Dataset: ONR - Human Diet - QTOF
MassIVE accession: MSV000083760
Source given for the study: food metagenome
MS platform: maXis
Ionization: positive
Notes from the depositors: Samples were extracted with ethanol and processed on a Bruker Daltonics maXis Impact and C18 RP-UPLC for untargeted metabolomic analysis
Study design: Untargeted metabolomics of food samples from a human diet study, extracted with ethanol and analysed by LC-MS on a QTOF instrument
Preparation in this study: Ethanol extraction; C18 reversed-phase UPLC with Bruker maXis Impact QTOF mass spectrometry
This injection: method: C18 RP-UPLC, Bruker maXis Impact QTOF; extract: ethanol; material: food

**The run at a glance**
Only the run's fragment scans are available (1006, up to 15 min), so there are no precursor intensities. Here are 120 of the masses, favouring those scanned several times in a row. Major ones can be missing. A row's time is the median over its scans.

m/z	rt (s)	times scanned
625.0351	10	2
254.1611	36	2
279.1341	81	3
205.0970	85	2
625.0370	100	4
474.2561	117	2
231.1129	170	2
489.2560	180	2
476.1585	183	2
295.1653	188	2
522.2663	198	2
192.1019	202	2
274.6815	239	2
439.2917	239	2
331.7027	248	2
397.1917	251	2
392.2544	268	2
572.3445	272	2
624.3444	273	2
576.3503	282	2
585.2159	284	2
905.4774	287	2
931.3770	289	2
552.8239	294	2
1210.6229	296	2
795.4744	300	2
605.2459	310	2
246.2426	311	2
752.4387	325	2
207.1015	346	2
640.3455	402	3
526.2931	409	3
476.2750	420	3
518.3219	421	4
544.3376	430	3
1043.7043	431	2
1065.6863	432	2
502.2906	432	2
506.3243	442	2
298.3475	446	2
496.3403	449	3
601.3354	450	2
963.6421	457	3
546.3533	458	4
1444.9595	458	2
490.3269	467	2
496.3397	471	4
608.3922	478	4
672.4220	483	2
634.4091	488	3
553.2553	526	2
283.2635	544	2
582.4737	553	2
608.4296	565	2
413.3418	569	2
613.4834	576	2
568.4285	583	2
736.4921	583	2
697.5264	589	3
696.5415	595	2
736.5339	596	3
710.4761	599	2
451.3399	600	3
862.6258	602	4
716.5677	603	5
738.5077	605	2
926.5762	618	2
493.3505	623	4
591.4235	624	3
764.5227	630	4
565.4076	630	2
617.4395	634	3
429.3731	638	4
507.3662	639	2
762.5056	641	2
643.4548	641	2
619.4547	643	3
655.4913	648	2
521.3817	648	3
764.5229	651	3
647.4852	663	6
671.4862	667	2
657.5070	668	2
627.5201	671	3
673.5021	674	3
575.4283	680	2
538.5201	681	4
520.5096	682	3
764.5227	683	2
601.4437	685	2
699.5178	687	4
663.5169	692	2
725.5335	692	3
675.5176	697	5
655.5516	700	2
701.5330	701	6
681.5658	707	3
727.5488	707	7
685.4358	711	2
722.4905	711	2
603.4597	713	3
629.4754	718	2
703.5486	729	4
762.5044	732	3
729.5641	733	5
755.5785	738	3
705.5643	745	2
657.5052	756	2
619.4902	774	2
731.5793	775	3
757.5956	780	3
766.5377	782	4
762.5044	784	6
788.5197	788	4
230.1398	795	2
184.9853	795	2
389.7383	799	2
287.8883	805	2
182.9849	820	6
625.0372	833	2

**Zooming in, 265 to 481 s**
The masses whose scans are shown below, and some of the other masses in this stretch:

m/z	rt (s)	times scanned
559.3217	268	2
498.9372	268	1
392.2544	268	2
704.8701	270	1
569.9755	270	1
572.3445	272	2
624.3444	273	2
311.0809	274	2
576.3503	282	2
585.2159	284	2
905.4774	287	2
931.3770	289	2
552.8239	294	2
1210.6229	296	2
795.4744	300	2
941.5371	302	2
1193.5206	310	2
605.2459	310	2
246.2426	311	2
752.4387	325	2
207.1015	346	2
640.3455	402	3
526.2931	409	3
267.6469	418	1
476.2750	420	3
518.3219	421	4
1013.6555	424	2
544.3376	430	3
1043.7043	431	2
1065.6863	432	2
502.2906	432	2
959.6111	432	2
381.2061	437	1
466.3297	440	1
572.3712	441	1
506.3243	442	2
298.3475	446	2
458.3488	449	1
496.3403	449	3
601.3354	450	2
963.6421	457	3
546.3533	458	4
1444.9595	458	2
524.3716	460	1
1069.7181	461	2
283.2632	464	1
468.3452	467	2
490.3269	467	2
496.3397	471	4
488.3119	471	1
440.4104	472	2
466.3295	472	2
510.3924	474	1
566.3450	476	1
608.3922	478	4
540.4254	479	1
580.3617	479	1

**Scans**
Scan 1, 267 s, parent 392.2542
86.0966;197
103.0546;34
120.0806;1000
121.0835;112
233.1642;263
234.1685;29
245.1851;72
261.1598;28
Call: [M+H]+ of C21H33N3O4; a weak lead is Phe-Leu-Ile, CCC(C)C(NC(=O)C(CC(C)C)NC(=O)C(N)Cc1ccccc1)C(=O)O or something close to it. Estimated probability 0.53.
Annotated peaks:
  m/z 86.0966 C5H12N+
  m/z 120.0806 C8H10N+
  m/z 233.1642 C14H21N2O+
  m/z 245.1851 C12H25N2O3+

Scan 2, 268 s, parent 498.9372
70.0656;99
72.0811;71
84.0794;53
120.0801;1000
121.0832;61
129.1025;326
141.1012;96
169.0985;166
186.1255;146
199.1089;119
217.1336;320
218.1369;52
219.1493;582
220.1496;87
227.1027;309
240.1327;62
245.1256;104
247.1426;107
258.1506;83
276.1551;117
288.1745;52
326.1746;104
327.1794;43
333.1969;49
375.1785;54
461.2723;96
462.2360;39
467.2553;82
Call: Low-mass fragments fit 129.1025 C6H13N2O+, 72.0811 C4H10N+, 70.0656 C4H8N+.

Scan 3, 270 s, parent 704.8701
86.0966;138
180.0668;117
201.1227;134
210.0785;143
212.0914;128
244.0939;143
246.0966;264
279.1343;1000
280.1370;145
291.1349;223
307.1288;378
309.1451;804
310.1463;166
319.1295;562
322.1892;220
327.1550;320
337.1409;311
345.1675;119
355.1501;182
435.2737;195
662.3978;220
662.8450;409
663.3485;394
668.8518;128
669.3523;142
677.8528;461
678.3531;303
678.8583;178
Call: Low-mass fragments fit 86.0966 C5H12N+.

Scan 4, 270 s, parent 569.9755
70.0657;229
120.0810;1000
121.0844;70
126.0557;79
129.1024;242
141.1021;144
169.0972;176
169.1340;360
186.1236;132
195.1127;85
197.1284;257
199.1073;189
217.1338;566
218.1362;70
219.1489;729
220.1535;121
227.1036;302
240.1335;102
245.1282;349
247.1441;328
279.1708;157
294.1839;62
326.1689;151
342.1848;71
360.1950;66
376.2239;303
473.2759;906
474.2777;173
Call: Low-mass fragments fit 169.1340 C9H17N2O+, 169.0972 C8H13N2O2+, 141.1021 C7H13N2O+, 129.1024 C6H13N2O+, 120.0810 C8H10N+. Often a marker: 120.0810 (phenylalanine immonium); isomers are possible.

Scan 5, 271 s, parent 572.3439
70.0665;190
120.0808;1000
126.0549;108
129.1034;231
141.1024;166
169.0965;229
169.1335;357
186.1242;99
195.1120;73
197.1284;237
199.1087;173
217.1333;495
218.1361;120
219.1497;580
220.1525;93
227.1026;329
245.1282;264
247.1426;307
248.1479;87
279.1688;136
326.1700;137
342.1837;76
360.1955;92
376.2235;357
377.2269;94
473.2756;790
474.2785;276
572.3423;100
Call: [M+H]+ of C30H45N5O6; a weak lead is CC(C)CC(NC(=O)C(Cc1ccccc1)NC(=O)C1CCCN1C(=O)C1CCCN1C(=O)C(N)C(C)C)C(=O)O or something close to it. Estimated probability 0.52.
Annotated peaks:
  m/z 120.0808 C8H10N+
  m/z 126.0549 C6H8NO2+
  m/z 141.1024 C7H13N2O+
  m/z 169.0965 C8H13N2O2+
  m/z 169.1335 C9H17N2O+
  m/z 186.1242 C8H16N3O2+
  m/z 195.1120 C10H15N2O2+
  m/z 197.1284 C10H17N2O2+
  m/z 199.1087 C9H15N2O3+
  m/z 217.1333 C13H17N2O+
  m/z 219.1497 C13H19N2O+
  m/z 227.1026 C10H15N2O4+
  m/z 245.1282 C14H17N2O2+
  m/z 247.1426 C12H17N5O+•
  m/z 279.1688 C13H21N5O2+•
  m/z 326.1700 C15H24N3O5+
  m/z 376.2235 C20H30N3O4+
  m/z 473.2756 C25H37N4O5+ loss of C5H9NO
  m/z 572.3423 C30H46N5O6+ precursor
Ranked candidates for C30H45N5O6 [M+H]+:
  CC(C)CC(NC(=O)C(Cc1ccccc1)NC(=O)C1CCCN1C(=O)C1CCCN1C(=O)C(N)C(C)C)C(=O)O: 26%
  CCC(C)C(NC(=O)C(Cc1ccccc1)NC(=O)C1CCCN1C(=O)C1CCCN1C(=O)C(N)C(C)C)C(=O)O (in silico): 8%
  other: 66%

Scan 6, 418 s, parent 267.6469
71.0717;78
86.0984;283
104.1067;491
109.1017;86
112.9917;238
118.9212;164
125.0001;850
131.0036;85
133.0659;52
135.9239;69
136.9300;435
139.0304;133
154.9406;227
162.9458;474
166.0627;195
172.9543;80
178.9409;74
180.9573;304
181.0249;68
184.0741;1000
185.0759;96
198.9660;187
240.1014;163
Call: Unknown.

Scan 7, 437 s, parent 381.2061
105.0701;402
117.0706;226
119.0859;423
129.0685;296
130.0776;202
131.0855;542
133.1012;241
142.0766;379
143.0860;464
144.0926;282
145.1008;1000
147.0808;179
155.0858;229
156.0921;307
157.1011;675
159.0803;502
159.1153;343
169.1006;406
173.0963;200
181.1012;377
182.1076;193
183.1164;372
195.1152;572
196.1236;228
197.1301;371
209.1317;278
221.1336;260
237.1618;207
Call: Ion formula probably C24H29O4+. Estimated probability 0.82.
Annotated peaks:
  m/z 105.0701 C8H9+
  m/z 117.0706 C9H9+
  m/z 119.0859 C9H11+
  m/z 130.0776 C10H10+•
  m/z 131.0855 C10H11+
  m/z 133.1012 C10H13+
  m/z 143.0860 C11H11+
  m/z 144.0926 C11H12+•
  m/z 145.1008 C11H13+
  m/z 147.0808 C10H11O+
  m/z 155.0858 C12H11+
  m/z 157.1011 C12H13+
  m/z 159.0803 C11H11O+
  m/z 169.1006 C13H13+
  m/z 173.0963 C12H13O+
  m/z 181.1012 C14H13+
  m/z 183.1164 C14H15+
  m/z 209.1317 C16H17+
Ranked candidates for C24H28O4 [M+H]+:
  norbixin, CC(C=CC=C(C)C=CC(=O)O)=CC=CC=C(C)C=CC=C(C)C=CC(=O)O: 19%
  other: 81%

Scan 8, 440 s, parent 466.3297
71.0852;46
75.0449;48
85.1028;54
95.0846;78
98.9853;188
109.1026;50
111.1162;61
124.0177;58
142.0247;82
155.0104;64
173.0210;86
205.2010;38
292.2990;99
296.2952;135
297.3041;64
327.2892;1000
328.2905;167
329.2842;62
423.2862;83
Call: Ion C23H49NO6P+, likely [M+H]+ of C23H48NO6P; structure open. Estimated probability 0.98. Class: Glycerophospholipids.
Annotated peaks:
  m/z 71.0852 C5H11+
  m/z 75.0449 C3H7O2+
  m/z 95.0846 C7H11+
  m/z 111.1162 C8H15+
  m/z 155.0104 C3H8O5P+
  m/z 173.0210 C3H10O6P+
  m/z 292.2990 C20H38N+
  m/z 296.2952 C19H38NO+
  m/z 327.2892 C20H39O3+
  m/z 423.2862 C21H44O6P+ loss of C2H5N

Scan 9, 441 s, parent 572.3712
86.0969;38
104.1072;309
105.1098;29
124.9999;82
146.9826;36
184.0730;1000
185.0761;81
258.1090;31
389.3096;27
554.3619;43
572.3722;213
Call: Tentatively the lipid LPC 22:4 (C30H54NO7P, [M+H]+). Estimated probability 0.53.
Annotated peaks:
  m/z 104.1072 C5H14NO+
  m/z 124.9999 C2H6O4P+
  m/z 184.0730 C5H15NO4P+
  m/z 554.3619 C30H53NO6P+ loss of H2O
  m/z 572.3722 C30H55NO7P+ precursor

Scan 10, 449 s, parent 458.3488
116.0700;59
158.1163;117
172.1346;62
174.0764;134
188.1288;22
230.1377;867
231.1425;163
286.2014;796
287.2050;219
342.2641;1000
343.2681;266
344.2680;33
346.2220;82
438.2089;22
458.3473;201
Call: Low-mass fragments fit 174.0764 C7H12NO4+, 116.0700 C5H10NO2+.

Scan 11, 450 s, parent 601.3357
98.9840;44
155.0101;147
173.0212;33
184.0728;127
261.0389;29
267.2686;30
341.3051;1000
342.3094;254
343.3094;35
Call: Probably LPI 18:0, C27H53O12P, as [M+H]+. Estimated probability 0.78.
Annotated peaks:
  m/z 98.9840 H4O4P+
  m/z 155.0101 C3H8O5P+
  m/z 341.3051 C21H41O3+

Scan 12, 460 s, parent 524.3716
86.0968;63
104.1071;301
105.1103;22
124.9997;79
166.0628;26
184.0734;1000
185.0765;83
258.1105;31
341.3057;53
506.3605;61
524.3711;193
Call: lysophosphatidylcholine; LPC 18:0; C26H54NO7P; [M+H]+. The spectrum gives chain length, not branching or attachment site.
Annotated peaks:
  m/z 86.0968 C5H12N+
  m/z 104.1071 C5H14NO+
  m/z 124.9997 C2H6O4P+
  m/z 184.0734 C5H15NO4P+
  m/z 341.3057 C21H41O3+
  m/z 506.3605 C26H53NO6P+ loss of H2O
  m/z 524.3711 C26H55NO7P+ precursor

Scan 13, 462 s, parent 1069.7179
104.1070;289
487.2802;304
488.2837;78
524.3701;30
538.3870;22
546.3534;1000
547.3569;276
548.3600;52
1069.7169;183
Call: Elutes with scan 12, and together they fit one molecule, C26H54NO7P, as [M+H]+ there and [2M+Na]+ here. That would make the ion C52H108N2NaO14P2+.

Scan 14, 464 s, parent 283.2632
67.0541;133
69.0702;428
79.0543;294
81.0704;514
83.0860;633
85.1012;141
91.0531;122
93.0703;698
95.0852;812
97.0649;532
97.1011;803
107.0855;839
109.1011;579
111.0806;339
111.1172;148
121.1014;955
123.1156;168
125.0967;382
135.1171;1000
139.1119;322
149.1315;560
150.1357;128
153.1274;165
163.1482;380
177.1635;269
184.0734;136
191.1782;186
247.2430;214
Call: Ion C18H35O2+, likely [M+H]+ of C18H34O2; structure open. Estimated probability 0.85. Class: Fatty Acyls.
Annotated peaks:
  m/z 67.0541 C5H7+
  m/z 69.0702 C5H9+
  m/z 79.0543 C6H7+
  m/z 81.0704 C6H9+
  m/z 83.0860 C6H11+
  m/z 85.1012 C6H13+
  m/z 93.0703 C7H9+
  m/z 95.0852 C7H11+
  m/z 97.0649 C6H9O+
  m/z 97.1011 C7H13+
  m/z 107.0855 C8H11+
  m/z 109.1011 C8H13+
  m/z 111.0806 C7H11O+
  m/z 111.1172 C8H15+
  m/z 121.1014 C9H13+
  m/z 125.0967 C8H13O+
  m/z 135.1171 C10H15+
  m/z 139.1119 C9H15O+
  m/z 153.1274 C10H17O+
  m/z 247.2430 C18H31+ loss of 2 H2O

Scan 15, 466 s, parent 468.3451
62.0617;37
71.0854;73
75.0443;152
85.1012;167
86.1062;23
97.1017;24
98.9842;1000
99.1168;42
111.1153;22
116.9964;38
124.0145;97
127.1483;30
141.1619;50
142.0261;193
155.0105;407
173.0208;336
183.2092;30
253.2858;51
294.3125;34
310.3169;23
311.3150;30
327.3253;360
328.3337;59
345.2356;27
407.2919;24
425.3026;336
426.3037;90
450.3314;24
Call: Tentatively the lipid LPE O-18:0 (C23H50NO6P, [M+H]+). Estimated probability 0.51.
Annotated peaks:
  m/z 71.0854 C5H11+
  m/z 75.0443 C3H7O2+
  m/z 85.1012 C6H13+
  m/z 98.9842 H4O4P+
  m/z 99.1168 C7H15+
  m/z 142.0261 C2H9NO4P+
  m/z 155.0105 C3H8O5P+
  m/z 173.0208 C3H10O6P+
  m/z 327.3253 C21H43O2+
  m/z 425.3026 C21H46O6P+ loss of C2H5N

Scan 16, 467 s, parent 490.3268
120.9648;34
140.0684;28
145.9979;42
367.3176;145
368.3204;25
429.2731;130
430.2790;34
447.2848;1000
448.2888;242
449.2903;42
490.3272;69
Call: Comes out with scan 15, and together they fit one molecule, C23H50NO6P, as [M+H]+ there and [M+Na]+ here. Probably LPE O-18:0, C23H50NO6P, as [M+Na]+. Estimated probability 0.82.
Annotated peaks:
  m/z 145.9979 C2H6NNaO3P+
  m/z 367.3176 C21H44NaO3+
  m/z 429.2731 C21H43NaO5P+ loss of C2H7NO
  m/z 447.2848 C21H45NaO6P+ loss of C2H5N
  m/z 490.3272 C23H50NNaO6P+ precursor

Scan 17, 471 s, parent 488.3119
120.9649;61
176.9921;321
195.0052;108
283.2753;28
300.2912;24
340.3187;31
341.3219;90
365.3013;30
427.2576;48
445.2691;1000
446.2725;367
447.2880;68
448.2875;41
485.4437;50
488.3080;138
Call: Probably LPE O-18:1, C23H48NO6P, as [M+Na]+. Estimated probability 0.70.
Annotated peaks:
  m/z 176.9921 C3H7NaO5P+
  m/z 427.2576 C21H41NaO5P+ loss of C2H7NO
  m/z 445.2691 C21H43NaO6P+ loss of C2H5N
  m/z 447.2880 C23H44O6P+
  m/z 488.3080 C23H48NNaO6P+ precursor

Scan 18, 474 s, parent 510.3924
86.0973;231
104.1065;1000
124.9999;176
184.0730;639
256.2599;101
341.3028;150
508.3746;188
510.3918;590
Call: Probably LPC O-18:0, C26H56NO6P, as [M+H]+. Estimated probability 0.76.
Annotated peaks:
  m/z 86.0973 C5H12N+
  m/z 104.1065 C5H14NO+
  m/z 124.9999 C2H6O4P+
  m/z 184.0730 C5H15NO4P+
  m/z 510.3918 C26H57NO6P+ precursor

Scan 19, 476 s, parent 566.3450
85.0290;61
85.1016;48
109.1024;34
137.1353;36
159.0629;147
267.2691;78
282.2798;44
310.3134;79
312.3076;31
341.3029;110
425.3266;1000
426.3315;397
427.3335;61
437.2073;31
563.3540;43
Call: Ion formula probably C27H53NO9P+. The call may need more than this one scan. Estimated probability 0.62.
Annotated peaks:
  m/z 85.0290 C4H5O2+
  m/z 85.1016 C6H13+
  m/z 267.2691 C18H35O+
  m/z 282.2798 C18H36NO+
  m/z 425.3266 C25H45O5+

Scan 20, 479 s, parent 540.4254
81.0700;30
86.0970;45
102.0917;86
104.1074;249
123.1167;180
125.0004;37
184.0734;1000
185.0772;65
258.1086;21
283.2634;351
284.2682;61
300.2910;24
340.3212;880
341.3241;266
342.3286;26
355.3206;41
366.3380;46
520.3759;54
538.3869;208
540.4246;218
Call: Low-mass fragments fit 123.1167 C9H15+, 104.1074 C5H14NO+, 102.0917 C5H12NO+. Often a marker: 104.1074 (choline); isomers are possible.

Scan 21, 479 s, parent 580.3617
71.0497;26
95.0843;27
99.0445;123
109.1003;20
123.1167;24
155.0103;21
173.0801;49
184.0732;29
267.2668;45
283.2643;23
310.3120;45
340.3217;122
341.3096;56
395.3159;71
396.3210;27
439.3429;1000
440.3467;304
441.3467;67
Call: Tentatively the lipid PE 23:1;O (C28H54NO9P, [M+H]+). Estimated probability 0.84.
Annotated peaks:
  m/z 99.0445 C5H7O2+
  m/z 173.0801 C8H13O4+
  m/z 340.3217 C21H42NO2+
  m/z 395.3159 C24H43O4+
  m/z 439.3429 C26H47O5+

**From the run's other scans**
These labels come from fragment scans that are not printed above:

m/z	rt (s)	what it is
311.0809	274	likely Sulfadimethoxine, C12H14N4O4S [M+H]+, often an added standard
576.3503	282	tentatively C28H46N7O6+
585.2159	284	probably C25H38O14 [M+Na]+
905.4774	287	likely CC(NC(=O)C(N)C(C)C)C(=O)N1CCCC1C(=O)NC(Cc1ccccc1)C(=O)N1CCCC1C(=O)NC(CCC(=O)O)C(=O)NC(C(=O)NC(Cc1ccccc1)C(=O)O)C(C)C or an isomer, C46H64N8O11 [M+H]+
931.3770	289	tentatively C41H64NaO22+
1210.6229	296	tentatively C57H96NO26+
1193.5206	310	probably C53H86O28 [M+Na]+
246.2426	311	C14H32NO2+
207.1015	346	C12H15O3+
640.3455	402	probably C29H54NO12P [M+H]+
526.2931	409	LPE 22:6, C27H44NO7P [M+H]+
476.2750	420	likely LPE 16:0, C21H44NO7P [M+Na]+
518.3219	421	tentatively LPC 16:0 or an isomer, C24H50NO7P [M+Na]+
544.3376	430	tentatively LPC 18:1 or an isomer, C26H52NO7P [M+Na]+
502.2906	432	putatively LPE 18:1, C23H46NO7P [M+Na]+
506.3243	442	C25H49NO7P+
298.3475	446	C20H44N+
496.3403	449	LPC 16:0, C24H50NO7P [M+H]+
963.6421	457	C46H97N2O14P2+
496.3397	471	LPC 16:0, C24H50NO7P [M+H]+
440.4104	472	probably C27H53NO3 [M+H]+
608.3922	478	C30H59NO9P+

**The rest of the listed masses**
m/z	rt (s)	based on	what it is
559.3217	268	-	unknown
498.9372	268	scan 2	unknown
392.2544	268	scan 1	tentatively Phe-Leu-Ile or an isomer, C21H33N3O4 [M+H]+
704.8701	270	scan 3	unknown
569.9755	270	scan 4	unknown
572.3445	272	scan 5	tentatively CC(C)CC(NC(=O)C(Cc1ccccc1)NC(=O)C1CCCN1C(=O)C1CCCN1C(=O)C(N)C(C)C)C(=O)O or an isomer, C30H45N5O6 [M+H]+
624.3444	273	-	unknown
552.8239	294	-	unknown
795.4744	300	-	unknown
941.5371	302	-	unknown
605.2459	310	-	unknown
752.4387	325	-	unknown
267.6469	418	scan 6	unknown
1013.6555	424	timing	probably [2M+Na]+ of the molecule that gives 518.3219 (tentatively LPC 16:0 or an isomer)
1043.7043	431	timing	probably [2M+H]+ of the molecule that gives 544.3376 (tentatively LPC 18:1 or an isomer)
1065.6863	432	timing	probably [2M+Na]+ of the molecule that gives 544.3376 (tentatively LPC 18:1 or an isomer)
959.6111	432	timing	probably [2M+H]+ of the molecule that gives 502.2906 (putatively LPE 18:1)
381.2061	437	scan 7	tentatively C24H29O4+
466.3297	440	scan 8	probably C23H48NO6P [M+H]+
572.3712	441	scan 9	tentatively LPC 22:4, C30H54NO7P [M+H]+
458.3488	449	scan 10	unknown
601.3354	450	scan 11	likely LPI 18:0, C27H53O12P [M+H]+
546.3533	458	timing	probably [M+Na]+ of the molecule that gives 524.3716 (LPC 18:0)
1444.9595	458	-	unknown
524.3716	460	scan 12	LPC 18:0, C26H54NO7P [M+H]+
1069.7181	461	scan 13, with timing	probably [2M+Na]+ of the molecule that gives 524.3716 (LPC 18:0)
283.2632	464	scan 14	probably C18H34O2 [M+H]+
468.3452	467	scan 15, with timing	probably [M+H]+ of the molecule that gives 490.3269 (likely LPE O-18:0)
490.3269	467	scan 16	likely LPE O-18:0, C23H50NO6P [M+Na]+
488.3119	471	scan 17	likely LPE O-18:1, C23H48NO6P [M+Na]+
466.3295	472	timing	probably [M+H]+ of the molecule that gives 488.3119 (likely LPE O-18:1)
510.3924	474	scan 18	likely LPC O-18:0, C26H56NO6P [M+H]+
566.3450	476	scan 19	tentatively C27H53NO9P+
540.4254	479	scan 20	unknown
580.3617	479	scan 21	tentatively PE 23:1;O, C28H54NO9P [M+H]+

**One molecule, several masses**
- At 421 s, 2 masses probably come from one molecule, tentatively LPC 16:0 or an isomer (C24H50NO7P): 518.3219 [M+Na]+ and 1013.6555 [2M+Na]+.
- At 430 s, 3 masses probably come from one molecule, tentatively LPC 18:1 or an isomer (C26H52NO7P): 544.3376 [M+Na]+, 1043.7043 [2M+H]+ and 1065.6863 [2M+Na]+.
- At 432 s, 2 masses probably come from one molecule, putatively LPE 18:1 (C23H46NO7P): 502.2906 [M+Na]+ and 959.6111 [2M+H]+.
- At 460 s, 3 masses probably come from one molecule, LPC 18:0 (C26H54NO7P): 524.3716 [M+H]+, 546.3533 [M+Na]+ and 1069.7181 [2M+Na]+.
- At 467 s, 2 masses probably come from one molecule, likely LPE O-18:0 (C23H50NO6P): 490.3269 [M+Na]+ and 468.3452 [M+H]+.
- At 471 s, 2 masses probably come from one molecule, likely LPE O-18:1 (C23H48NO6P): 488.3119 [M+Na]+ and 466.3295 [M+H]+.